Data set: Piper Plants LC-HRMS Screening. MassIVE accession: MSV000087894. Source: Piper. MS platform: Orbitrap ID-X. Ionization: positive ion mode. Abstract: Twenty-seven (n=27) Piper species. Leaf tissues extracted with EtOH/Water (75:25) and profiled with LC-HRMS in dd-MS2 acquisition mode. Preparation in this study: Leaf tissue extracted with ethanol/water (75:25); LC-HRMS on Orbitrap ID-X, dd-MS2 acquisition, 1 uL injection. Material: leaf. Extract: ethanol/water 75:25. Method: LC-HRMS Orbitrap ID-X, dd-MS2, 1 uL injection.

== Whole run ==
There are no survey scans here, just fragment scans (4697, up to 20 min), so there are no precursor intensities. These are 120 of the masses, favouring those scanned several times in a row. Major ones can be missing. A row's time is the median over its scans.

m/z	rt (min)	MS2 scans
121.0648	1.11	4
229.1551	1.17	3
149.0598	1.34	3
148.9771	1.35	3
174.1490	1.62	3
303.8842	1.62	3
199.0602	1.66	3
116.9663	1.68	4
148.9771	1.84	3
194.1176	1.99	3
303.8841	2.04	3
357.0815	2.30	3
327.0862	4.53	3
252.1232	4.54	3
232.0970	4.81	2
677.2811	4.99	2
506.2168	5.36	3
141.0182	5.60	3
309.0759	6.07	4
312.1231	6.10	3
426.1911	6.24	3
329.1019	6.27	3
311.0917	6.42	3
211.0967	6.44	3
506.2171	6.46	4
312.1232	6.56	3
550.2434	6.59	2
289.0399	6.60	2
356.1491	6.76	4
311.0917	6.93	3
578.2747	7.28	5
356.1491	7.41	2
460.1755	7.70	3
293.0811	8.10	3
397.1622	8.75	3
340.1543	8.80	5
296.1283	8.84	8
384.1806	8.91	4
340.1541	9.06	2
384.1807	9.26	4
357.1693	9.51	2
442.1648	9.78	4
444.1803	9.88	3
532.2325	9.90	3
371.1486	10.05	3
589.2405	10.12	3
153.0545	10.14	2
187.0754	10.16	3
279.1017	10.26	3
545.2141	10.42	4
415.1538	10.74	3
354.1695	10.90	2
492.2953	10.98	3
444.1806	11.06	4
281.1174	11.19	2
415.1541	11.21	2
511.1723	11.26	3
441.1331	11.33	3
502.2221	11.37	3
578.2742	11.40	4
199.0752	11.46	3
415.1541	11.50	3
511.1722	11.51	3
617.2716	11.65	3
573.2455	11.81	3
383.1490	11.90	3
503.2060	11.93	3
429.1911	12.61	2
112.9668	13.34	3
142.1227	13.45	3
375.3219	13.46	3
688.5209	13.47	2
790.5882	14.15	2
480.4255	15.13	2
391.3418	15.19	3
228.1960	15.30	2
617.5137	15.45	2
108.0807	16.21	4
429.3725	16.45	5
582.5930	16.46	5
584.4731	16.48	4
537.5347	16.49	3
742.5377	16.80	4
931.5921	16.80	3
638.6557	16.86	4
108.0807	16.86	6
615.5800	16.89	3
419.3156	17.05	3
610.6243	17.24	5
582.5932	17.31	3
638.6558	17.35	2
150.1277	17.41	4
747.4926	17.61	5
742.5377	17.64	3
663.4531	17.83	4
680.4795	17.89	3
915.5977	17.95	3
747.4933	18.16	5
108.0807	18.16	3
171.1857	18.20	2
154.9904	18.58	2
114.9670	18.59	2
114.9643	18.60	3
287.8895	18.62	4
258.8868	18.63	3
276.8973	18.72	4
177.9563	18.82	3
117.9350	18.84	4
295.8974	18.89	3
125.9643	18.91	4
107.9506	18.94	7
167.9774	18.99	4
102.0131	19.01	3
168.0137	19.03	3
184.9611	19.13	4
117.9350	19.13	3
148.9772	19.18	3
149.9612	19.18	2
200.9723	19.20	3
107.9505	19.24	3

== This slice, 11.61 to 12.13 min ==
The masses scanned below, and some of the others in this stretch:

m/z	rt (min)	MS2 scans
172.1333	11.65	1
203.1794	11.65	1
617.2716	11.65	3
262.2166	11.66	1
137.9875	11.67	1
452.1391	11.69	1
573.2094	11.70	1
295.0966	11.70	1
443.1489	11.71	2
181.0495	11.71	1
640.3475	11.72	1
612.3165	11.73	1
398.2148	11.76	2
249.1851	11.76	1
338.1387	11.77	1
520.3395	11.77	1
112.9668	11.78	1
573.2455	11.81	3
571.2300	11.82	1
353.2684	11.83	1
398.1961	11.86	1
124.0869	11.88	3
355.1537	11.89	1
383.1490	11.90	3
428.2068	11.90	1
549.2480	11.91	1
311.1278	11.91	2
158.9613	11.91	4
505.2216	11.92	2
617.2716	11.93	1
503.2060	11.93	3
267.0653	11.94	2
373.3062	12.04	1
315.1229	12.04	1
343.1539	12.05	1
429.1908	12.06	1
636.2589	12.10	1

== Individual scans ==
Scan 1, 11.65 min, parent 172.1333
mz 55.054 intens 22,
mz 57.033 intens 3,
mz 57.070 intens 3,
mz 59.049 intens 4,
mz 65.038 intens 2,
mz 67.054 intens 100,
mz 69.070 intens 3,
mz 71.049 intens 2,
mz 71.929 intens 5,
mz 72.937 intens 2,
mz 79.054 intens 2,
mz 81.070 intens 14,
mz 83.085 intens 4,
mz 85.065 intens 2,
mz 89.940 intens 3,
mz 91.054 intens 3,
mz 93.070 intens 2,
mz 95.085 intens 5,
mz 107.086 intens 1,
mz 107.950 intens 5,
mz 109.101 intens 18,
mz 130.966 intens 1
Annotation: The ion is C9H18NO2+. (p = 0.99).
Peak assignments: 109.101 C8H13+; 95.085 C7H11+; 81.070 C6H9+; 67.054 C5H7+; 59.049 C3H7O+; 55.054 C4H7+

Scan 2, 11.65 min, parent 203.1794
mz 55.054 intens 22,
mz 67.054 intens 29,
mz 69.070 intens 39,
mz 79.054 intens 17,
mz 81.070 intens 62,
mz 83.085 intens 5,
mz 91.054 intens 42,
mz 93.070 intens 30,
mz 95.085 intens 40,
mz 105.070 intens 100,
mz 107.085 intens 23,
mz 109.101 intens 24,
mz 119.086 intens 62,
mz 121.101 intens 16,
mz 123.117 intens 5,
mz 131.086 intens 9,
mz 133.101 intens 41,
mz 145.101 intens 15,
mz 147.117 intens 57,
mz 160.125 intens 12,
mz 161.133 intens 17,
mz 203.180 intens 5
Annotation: The ion is C15H23+. (p = 1.00).
Peak assignments: 203.180 C15H23+ (precursor); 161.133 C12H17+; 160.125 C12H16+•; 147.117 C11H15+; 145.101 C11H13+; 133.101 C10H13+; 131.086 C10H11+; 123.117 C9H15+; 121.101 C9H13+; 119.086 C9H11+; 109.101 C8H13+; 107.085 C8H11+; 105.070 C8H9+; 95.085 C7H11+; 93.070 C7H9+; 91.054 C7H7+; 83.085 C6H11+; 81.070 C6H9+; 79.054 C6H7+; 69.070 C5H9+; 67.054 C5H7+; 55.054 C4H7+

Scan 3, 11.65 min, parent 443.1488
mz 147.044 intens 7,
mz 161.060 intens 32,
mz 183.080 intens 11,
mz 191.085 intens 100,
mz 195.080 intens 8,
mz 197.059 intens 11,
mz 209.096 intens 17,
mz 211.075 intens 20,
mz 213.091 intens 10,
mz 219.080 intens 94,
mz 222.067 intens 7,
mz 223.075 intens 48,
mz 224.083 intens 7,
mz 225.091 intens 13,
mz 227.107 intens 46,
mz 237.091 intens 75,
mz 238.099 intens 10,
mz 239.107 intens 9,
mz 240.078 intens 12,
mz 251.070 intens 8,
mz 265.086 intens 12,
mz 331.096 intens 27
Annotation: Likely formula C27H22O6 ([M+H]+, ion C27H23O6+). (p = 0.94).
Peak assignments: 331.096 C21H15O4+; 265.086 C17H13O3+; 251.070 C16H11O3+; 240.078 C15H12O3+•; 239.107 C16H15O2+; 238.099 C16H14O2+•; 237.091 C16H13O2+; 227.107 C15H15O2+; 225.091 C15H13O2+; 223.075 C15H11O2+; 219.080 C16H11O+; 213.091 C14H13O2+; 211.075 C14H11O2+; 209.096 C15H13O+; 197.059 C13H9O2+; 195.080 C14H11O+; 191.085 C15H11+; 183.080 C13H11O+; 161.060 C10H9O2+; 147.044 C9H7O2+

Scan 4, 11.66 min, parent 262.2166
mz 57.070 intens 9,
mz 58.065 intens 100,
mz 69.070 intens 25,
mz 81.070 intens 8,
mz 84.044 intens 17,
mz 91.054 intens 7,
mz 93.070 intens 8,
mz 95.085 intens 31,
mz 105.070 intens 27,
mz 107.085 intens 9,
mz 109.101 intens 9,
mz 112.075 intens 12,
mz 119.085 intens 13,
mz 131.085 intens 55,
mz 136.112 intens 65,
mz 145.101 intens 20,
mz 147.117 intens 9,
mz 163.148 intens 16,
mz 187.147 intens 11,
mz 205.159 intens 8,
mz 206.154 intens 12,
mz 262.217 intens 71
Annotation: The ion is C17H28NO+. (p = 0.94).
Peak assignments: 262.217 C17H28NO+ (precursor); 206.154 C13H20NO+; 205.159 C14H21O+; 187.147 C14H19+; 163.148 C12H19+; 147.117 C11H15+; 145.101 C11H13+; 136.112 C9H14N+; 131.085 C10H11+; 119.085 C9H11+; 112.075 C6H10NO+; 109.101 C8H13+; 107.085 C8H11+; 105.070 C8H9+; 95.085 C7H11+; 93.070 C7H9+; 91.054 C7H7+; 84.044 C4H6NO+; 81.070 C6H9+; 69.070 C5H9+; 58.065 C3H8N+; 57.070 C4H9+

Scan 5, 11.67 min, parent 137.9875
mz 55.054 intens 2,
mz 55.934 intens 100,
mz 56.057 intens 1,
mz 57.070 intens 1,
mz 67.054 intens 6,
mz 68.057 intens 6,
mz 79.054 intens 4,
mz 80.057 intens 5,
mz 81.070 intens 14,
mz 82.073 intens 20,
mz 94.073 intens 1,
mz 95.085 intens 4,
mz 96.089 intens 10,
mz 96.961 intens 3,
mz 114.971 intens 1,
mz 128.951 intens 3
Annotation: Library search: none. No confident formula.

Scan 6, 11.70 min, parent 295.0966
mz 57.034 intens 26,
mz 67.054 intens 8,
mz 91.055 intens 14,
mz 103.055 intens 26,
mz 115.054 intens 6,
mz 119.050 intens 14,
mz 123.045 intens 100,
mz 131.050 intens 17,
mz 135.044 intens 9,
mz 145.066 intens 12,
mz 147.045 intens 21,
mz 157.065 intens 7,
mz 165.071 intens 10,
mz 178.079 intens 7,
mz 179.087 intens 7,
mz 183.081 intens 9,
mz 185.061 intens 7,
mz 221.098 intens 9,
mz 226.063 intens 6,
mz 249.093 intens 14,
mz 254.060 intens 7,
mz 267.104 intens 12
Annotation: The ion is C18H15O4+. (p = 0.97).
Peak assignments: 157.065 C11H9O+; 135.044 C8H7O2+; 131.050 C9H7O+; 123.045 C7H7O2+; 115.054 C9H7+; 103.055 C8H7+; 91.055 C7H7+; 67.054 C5H7+; 57.034 C3H5O+

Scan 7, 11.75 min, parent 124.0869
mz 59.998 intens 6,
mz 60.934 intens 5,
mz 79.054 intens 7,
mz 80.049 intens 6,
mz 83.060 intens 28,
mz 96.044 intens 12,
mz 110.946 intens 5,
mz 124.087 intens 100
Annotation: The ion is C6H10N3+. (p = 0.98).
Peak assignments: 124.087 C6H10N3+ (precursor); 83.060 C4H7N2+; 80.049 C5H6N+

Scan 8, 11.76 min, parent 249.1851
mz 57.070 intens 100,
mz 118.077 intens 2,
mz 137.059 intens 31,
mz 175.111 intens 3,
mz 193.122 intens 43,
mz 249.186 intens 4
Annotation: The ion is C16H25O2+. (p = 1.00).
Peak assignments: 249.186 C16H25O2+ (precursor); 193.122 C12H17O2+; 137.059 C8H9O2+; 57.070 C4H9+

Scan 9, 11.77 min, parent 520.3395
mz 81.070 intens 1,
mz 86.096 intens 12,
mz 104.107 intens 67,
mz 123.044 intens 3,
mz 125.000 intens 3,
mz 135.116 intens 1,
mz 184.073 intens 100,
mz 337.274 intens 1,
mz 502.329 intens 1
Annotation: [M+H]+ of LPC 18:2, C26H50NO7P (rule-based lipid annotation). Double-bond position and branching are not determined.
Peak assignments: 184.073 C5H15NO4P+; 104.107 C5H14NO+; 86.096 C5H12N+

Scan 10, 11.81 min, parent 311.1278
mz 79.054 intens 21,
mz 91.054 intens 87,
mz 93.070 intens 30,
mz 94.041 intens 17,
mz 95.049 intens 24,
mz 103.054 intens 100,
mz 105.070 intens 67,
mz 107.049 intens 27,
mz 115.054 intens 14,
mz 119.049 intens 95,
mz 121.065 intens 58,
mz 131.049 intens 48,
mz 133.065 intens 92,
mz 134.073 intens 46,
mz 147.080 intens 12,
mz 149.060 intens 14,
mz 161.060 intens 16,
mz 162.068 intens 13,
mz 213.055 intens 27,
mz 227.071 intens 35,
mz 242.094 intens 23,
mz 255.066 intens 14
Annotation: Likely formula C19H18O4 ([M+H]+, ion C19H19O4+). (p = 0.98).
Peak assignments: 242.094 C15H14O3+•; 227.071 C14H11O3+; 213.055 C13H9O3+; 162.068 C10H10O2+•; 161.060 C10H9O2+; 149.060 C9H9O2+; 147.080 C10H11O+; 134.073 C9H10O+•; 133.065 C9H9O+; 131.049 C9H7O+; 121.065 C8H9O+; 119.049 C8H7O+; 115.054 C9H7+; 107.049 C7H7O+; 105.070 C8H9+; 103.054 C8H7+; 95.049 C6H7O+; 94.041 C6H6O+•; 93.070 C7H9+; 91.054 C7H7+; 79.054 C6H7+

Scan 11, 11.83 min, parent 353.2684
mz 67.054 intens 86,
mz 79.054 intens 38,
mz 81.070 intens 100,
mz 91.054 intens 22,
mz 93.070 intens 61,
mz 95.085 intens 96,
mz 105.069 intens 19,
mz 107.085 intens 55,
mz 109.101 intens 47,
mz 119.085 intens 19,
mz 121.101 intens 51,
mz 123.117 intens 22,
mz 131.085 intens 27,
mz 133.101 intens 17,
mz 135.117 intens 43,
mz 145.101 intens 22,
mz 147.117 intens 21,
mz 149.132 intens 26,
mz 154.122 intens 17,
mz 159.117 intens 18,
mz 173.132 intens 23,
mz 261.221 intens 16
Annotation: Lipid MG 18:3 (C21H36O4, [M+H]+); chains and positions are not fixed. (p = 0.92).
Peak assignments: 261.221 C18H29O+; 173.132 C13H17+; 159.117 C12H15+; 149.132 C11H17+; 147.117 C11H15+; 145.101 C11H13+; 135.117 C10H15+; 133.101 C10H13+; 131.085 C10H11+; 123.117 C9H15+; 121.101 C9H13+; 119.085 C9H11+; 109.101 C8H13+; 107.085 C8H11+; 105.069 C8H9+; 95.085 C7H11+; 93.070 C7H9+; 91.054 C7H7+; 81.070 C6H9+; 79.054 C6H7+; 67.054 C5H7+

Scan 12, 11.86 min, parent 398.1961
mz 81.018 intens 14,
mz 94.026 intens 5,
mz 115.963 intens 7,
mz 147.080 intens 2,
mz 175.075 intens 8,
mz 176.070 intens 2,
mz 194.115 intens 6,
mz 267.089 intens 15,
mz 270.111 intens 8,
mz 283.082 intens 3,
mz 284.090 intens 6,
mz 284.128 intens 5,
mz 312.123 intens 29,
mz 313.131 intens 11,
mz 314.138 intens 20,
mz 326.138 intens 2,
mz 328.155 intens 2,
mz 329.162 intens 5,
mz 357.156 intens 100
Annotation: Ion formula probably C23H28NO5+. (p = 0.52).
Structure candidates for C23H27NO5 [M+H]+, most likely first: Octaverine, CCOc1cc(-c2nccc3cc(OC)c(OC)cc23)cc(OCC)c1OCC (0.29); not listed (0.71)
Peak assignments: 357.156 C20H23NO5+•; 314.138 C18H20NO4+; 313.131 C18H19NO4+•; 312.123 C18H18NO4+; 284.128 C17H18NO3+; 270.111 C16H16NO3+; 267.089 C16H13NO3+•; 175.075 C11H11O2+

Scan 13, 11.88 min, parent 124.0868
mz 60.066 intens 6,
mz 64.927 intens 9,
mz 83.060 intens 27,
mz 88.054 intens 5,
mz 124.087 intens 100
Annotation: The ion is C6H10N3+. (p = 0.99).
Peak assignments: 124.087 C6H10N3+ (precursor); 83.060 C4H7N2+

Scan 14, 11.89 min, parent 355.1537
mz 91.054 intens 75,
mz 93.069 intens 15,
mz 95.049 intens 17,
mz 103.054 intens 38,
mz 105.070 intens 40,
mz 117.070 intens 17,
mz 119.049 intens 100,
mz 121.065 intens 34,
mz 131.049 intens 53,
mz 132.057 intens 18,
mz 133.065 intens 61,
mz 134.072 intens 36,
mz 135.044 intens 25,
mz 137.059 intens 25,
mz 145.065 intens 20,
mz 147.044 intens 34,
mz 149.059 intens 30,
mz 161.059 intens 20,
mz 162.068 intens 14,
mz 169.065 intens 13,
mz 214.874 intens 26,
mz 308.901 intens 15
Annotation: The ion is C21H23O5+. (p = 0.94).
Peak assignments: 169.065 C12H9O+; 162.068 C10H10O2+•; 161.059 C10H9O2+; 149.059 C9H9O2+; 147.044 C9H7O2+; 145.065 C10H9O+; 137.059 C8H9O2+; 135.044 C8H7O2+; 134.072 C9H10O+•; 133.065 C9H9O+; 132.057 C9H8O+•; 131.049 C9H7O+; 121.065 C8H9O+; 119.049 C8H7O+; 117.070 C9H9+; 105.070 C8H9+; 103.054 C8H7+; 95.049 C6H7O+; 93.069 C7H9+; 91.054 C7H7+

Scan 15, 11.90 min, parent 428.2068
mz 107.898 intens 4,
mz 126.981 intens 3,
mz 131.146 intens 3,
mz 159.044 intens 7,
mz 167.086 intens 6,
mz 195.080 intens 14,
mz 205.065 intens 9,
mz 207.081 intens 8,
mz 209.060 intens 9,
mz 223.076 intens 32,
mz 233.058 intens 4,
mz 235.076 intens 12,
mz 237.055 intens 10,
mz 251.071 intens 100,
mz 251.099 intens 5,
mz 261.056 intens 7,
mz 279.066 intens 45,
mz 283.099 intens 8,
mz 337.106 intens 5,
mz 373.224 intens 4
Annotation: The ion is C24H30NO6+.

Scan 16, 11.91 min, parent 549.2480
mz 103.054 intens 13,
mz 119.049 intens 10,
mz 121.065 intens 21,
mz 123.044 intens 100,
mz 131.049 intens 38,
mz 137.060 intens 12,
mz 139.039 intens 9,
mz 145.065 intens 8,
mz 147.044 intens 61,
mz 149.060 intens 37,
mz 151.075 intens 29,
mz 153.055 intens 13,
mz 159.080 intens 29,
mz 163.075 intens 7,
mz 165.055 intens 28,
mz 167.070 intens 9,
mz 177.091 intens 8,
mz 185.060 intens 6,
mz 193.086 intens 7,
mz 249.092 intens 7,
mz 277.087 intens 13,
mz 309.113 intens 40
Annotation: Ion formula probably C32H37O8+. (p = 0.57).
Peak assignments: 193.086 C11H13O3+; 185.060 C12H9O2+; 177.091 C11H13O2+; 167.070 C9H11O3+; 165.055 C9H9O3+; 163.075 C10H11O2+; 159.080 C11H11O+; 153.055 C8H9O3+; 151.075 C9H11O2+; 149.060 C9H9O2+; 147.044 C9H7O2+; 145.065 C10H9O+; 139.039 C7H7O3+; 137.060 C8H9O2+; 131.049 C9H7O+; 123.044 C7H7O2+; 121.065 C8H9O+; 119.049 C8H7O+; 103.054 C8H7+

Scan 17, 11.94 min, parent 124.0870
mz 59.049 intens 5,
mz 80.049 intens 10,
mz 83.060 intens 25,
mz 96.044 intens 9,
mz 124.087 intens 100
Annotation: The ion is C6H10N3+. (p = 1.00).
Peak assignments: 124.087 C6H10N3+ (precursor); 83.060 C4H7N2+; 80.049 C5H6N+

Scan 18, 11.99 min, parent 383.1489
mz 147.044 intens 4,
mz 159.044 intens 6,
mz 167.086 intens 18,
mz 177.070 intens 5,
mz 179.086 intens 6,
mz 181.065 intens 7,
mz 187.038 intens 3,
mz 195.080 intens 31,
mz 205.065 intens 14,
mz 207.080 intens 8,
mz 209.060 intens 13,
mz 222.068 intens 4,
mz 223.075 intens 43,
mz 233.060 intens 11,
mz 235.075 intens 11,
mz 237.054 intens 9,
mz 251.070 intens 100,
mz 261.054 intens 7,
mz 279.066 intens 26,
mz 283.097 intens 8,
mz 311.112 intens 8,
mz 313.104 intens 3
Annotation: The ion is C22H23O6+. (p = 0.93).
Peak assignments: 251.070 C16H11O3+; 237.054 C15H9O3+; 235.075 C16H11O2+; 233.060 C16H9O2+; 223.075 C15H11O2+; 209.060 C14H9O2+; 207.080 C15H11O+; 205.065 C15H9O+; 195.080 C14H11O+; 181.065 C13H9O+; 179.086 C14H11+; 177.070 C14H9+; 167.086 C13H11+; 159.044 C10H7O2+

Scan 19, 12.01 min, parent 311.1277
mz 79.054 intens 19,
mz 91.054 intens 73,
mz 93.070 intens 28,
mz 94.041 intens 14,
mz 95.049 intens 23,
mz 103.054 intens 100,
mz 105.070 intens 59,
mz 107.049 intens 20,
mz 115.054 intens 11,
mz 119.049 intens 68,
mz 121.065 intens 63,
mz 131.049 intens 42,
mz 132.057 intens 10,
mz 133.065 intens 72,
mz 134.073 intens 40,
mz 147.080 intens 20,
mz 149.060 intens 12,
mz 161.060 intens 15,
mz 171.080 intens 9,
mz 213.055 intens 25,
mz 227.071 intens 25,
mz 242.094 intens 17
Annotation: Likely formula C19H18O4 ([M+H]+, ion C19H19O4+). (p = 0.98).
Peak assignments: 242.094 C15H14O3+•; 213.055 C13H9O3+; 171.080 C12H11O+; 161.060 C10H9O2+; 149.060 C9H9O2+; 147.080 C10H11O+; 134.073 C9H10O+•; 133.065 C9H9O+; 132.057 C9H8O+•; 131.049 C9H7O+; 121.065 C8H9O+; 119.049 C8H7O+; 115.054 C9H7+; 107.049 C7H7O+; 105.070 C8H9+; 103.054 C8H7+; 95.049 C6H7O+; 94.041 C6H6O+•; 93.070 C7H9+; 91.054 C7H7+; 79.054 C6H7+

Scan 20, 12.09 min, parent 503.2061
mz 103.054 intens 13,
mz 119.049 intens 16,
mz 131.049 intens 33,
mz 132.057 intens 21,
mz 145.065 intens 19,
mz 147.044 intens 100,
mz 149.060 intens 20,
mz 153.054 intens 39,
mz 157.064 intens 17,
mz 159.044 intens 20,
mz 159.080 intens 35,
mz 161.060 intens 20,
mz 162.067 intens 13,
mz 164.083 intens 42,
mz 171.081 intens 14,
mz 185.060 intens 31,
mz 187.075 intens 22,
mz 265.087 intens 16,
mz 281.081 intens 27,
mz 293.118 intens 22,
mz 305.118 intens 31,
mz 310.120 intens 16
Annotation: Ion formula probably C30H31O7+. (p = 0.52).
Peak assignments: 310.120 C19H18O4+•; 281.081 C17H13O4+; 187.075 C12H11O2+; 185.060 C12H9O2+; 171.081 C12H11O+; 164.083 C10H12O2+•; 162.067 C10H10O2+•; 161.060 C10H9O2+; 159.080 C11H11O+; 159.044 C10H7O2+; 157.064 C11H9O+; 153.054 C8H9O3+; 149.060 C9H9O2+; 147.044 C9H7O2+; 145.065 C10H9O+; 132.057 C9H8O+•; 131.049 C9H7O+; 119.049 C8H7O+; 103.054 C8H7+

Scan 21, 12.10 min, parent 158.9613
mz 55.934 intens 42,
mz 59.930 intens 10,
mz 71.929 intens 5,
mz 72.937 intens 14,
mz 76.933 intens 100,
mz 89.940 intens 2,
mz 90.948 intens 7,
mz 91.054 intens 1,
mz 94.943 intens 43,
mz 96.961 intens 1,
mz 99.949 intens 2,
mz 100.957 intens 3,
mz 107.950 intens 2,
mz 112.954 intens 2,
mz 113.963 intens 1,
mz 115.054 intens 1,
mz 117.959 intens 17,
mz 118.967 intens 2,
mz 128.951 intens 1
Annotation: Likely salt cluster ion. (p = 0.80)

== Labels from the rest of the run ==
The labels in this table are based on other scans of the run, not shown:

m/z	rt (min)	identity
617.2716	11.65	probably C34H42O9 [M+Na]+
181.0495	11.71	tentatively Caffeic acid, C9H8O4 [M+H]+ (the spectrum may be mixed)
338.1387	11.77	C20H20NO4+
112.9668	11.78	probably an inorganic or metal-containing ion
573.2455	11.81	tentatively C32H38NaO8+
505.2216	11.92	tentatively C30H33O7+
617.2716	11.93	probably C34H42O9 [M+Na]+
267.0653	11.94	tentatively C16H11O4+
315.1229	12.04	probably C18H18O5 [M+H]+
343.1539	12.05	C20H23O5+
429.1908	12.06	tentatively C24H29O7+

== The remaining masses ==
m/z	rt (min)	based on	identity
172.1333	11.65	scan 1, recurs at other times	C9H18NO2+ (perhaps background, or a peak's tail)
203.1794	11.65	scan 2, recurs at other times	C15H23+ (perhaps background, or a peak's tail)
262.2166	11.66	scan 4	C17H28NO+
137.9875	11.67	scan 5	not assigned
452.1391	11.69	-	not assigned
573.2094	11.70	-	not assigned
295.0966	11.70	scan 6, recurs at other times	C18H15O4+ (perhaps background, or a peak's tail)
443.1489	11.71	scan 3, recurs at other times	probably C27H22O6 [M+H]+ (perhaps background, or a peak's tail)
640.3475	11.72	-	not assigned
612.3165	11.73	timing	probably [M+NH4]+ of the molecule that gives 617.2716 (C34H42O9)
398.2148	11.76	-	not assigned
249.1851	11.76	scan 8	C16H25O2+
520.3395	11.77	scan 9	LPC 18:2, C26H50NO7P [M+H]+
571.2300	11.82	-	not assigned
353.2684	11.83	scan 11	MG 18:3, C21H36O4 [M+H]+
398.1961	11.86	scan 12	tentatively C23H28NO5+
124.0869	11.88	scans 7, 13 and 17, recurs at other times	C6H10N3+ (perhaps background, or a peak's tail)
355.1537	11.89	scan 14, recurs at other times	C21H23O5+ (perhaps background, or a peak's tail)
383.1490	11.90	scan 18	C22H23O6+
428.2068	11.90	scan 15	probably C24H30NO6+
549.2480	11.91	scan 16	tentatively C32H37O8+
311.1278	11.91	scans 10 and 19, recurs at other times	probably C19H18O4 [M+H]+ (perhaps background, or a peak's tail)
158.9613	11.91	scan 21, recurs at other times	probably a salt cluster ion (perhaps background, or a peak's tail)
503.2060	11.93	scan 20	tentatively C30H31O7+
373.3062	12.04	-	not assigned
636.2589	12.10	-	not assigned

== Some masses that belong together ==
- At 11.65 min, 2 masses probably come from one molecule, C34H42O9: 617.2716 [M+Na]+ and 612.3165 [M+NH4]+.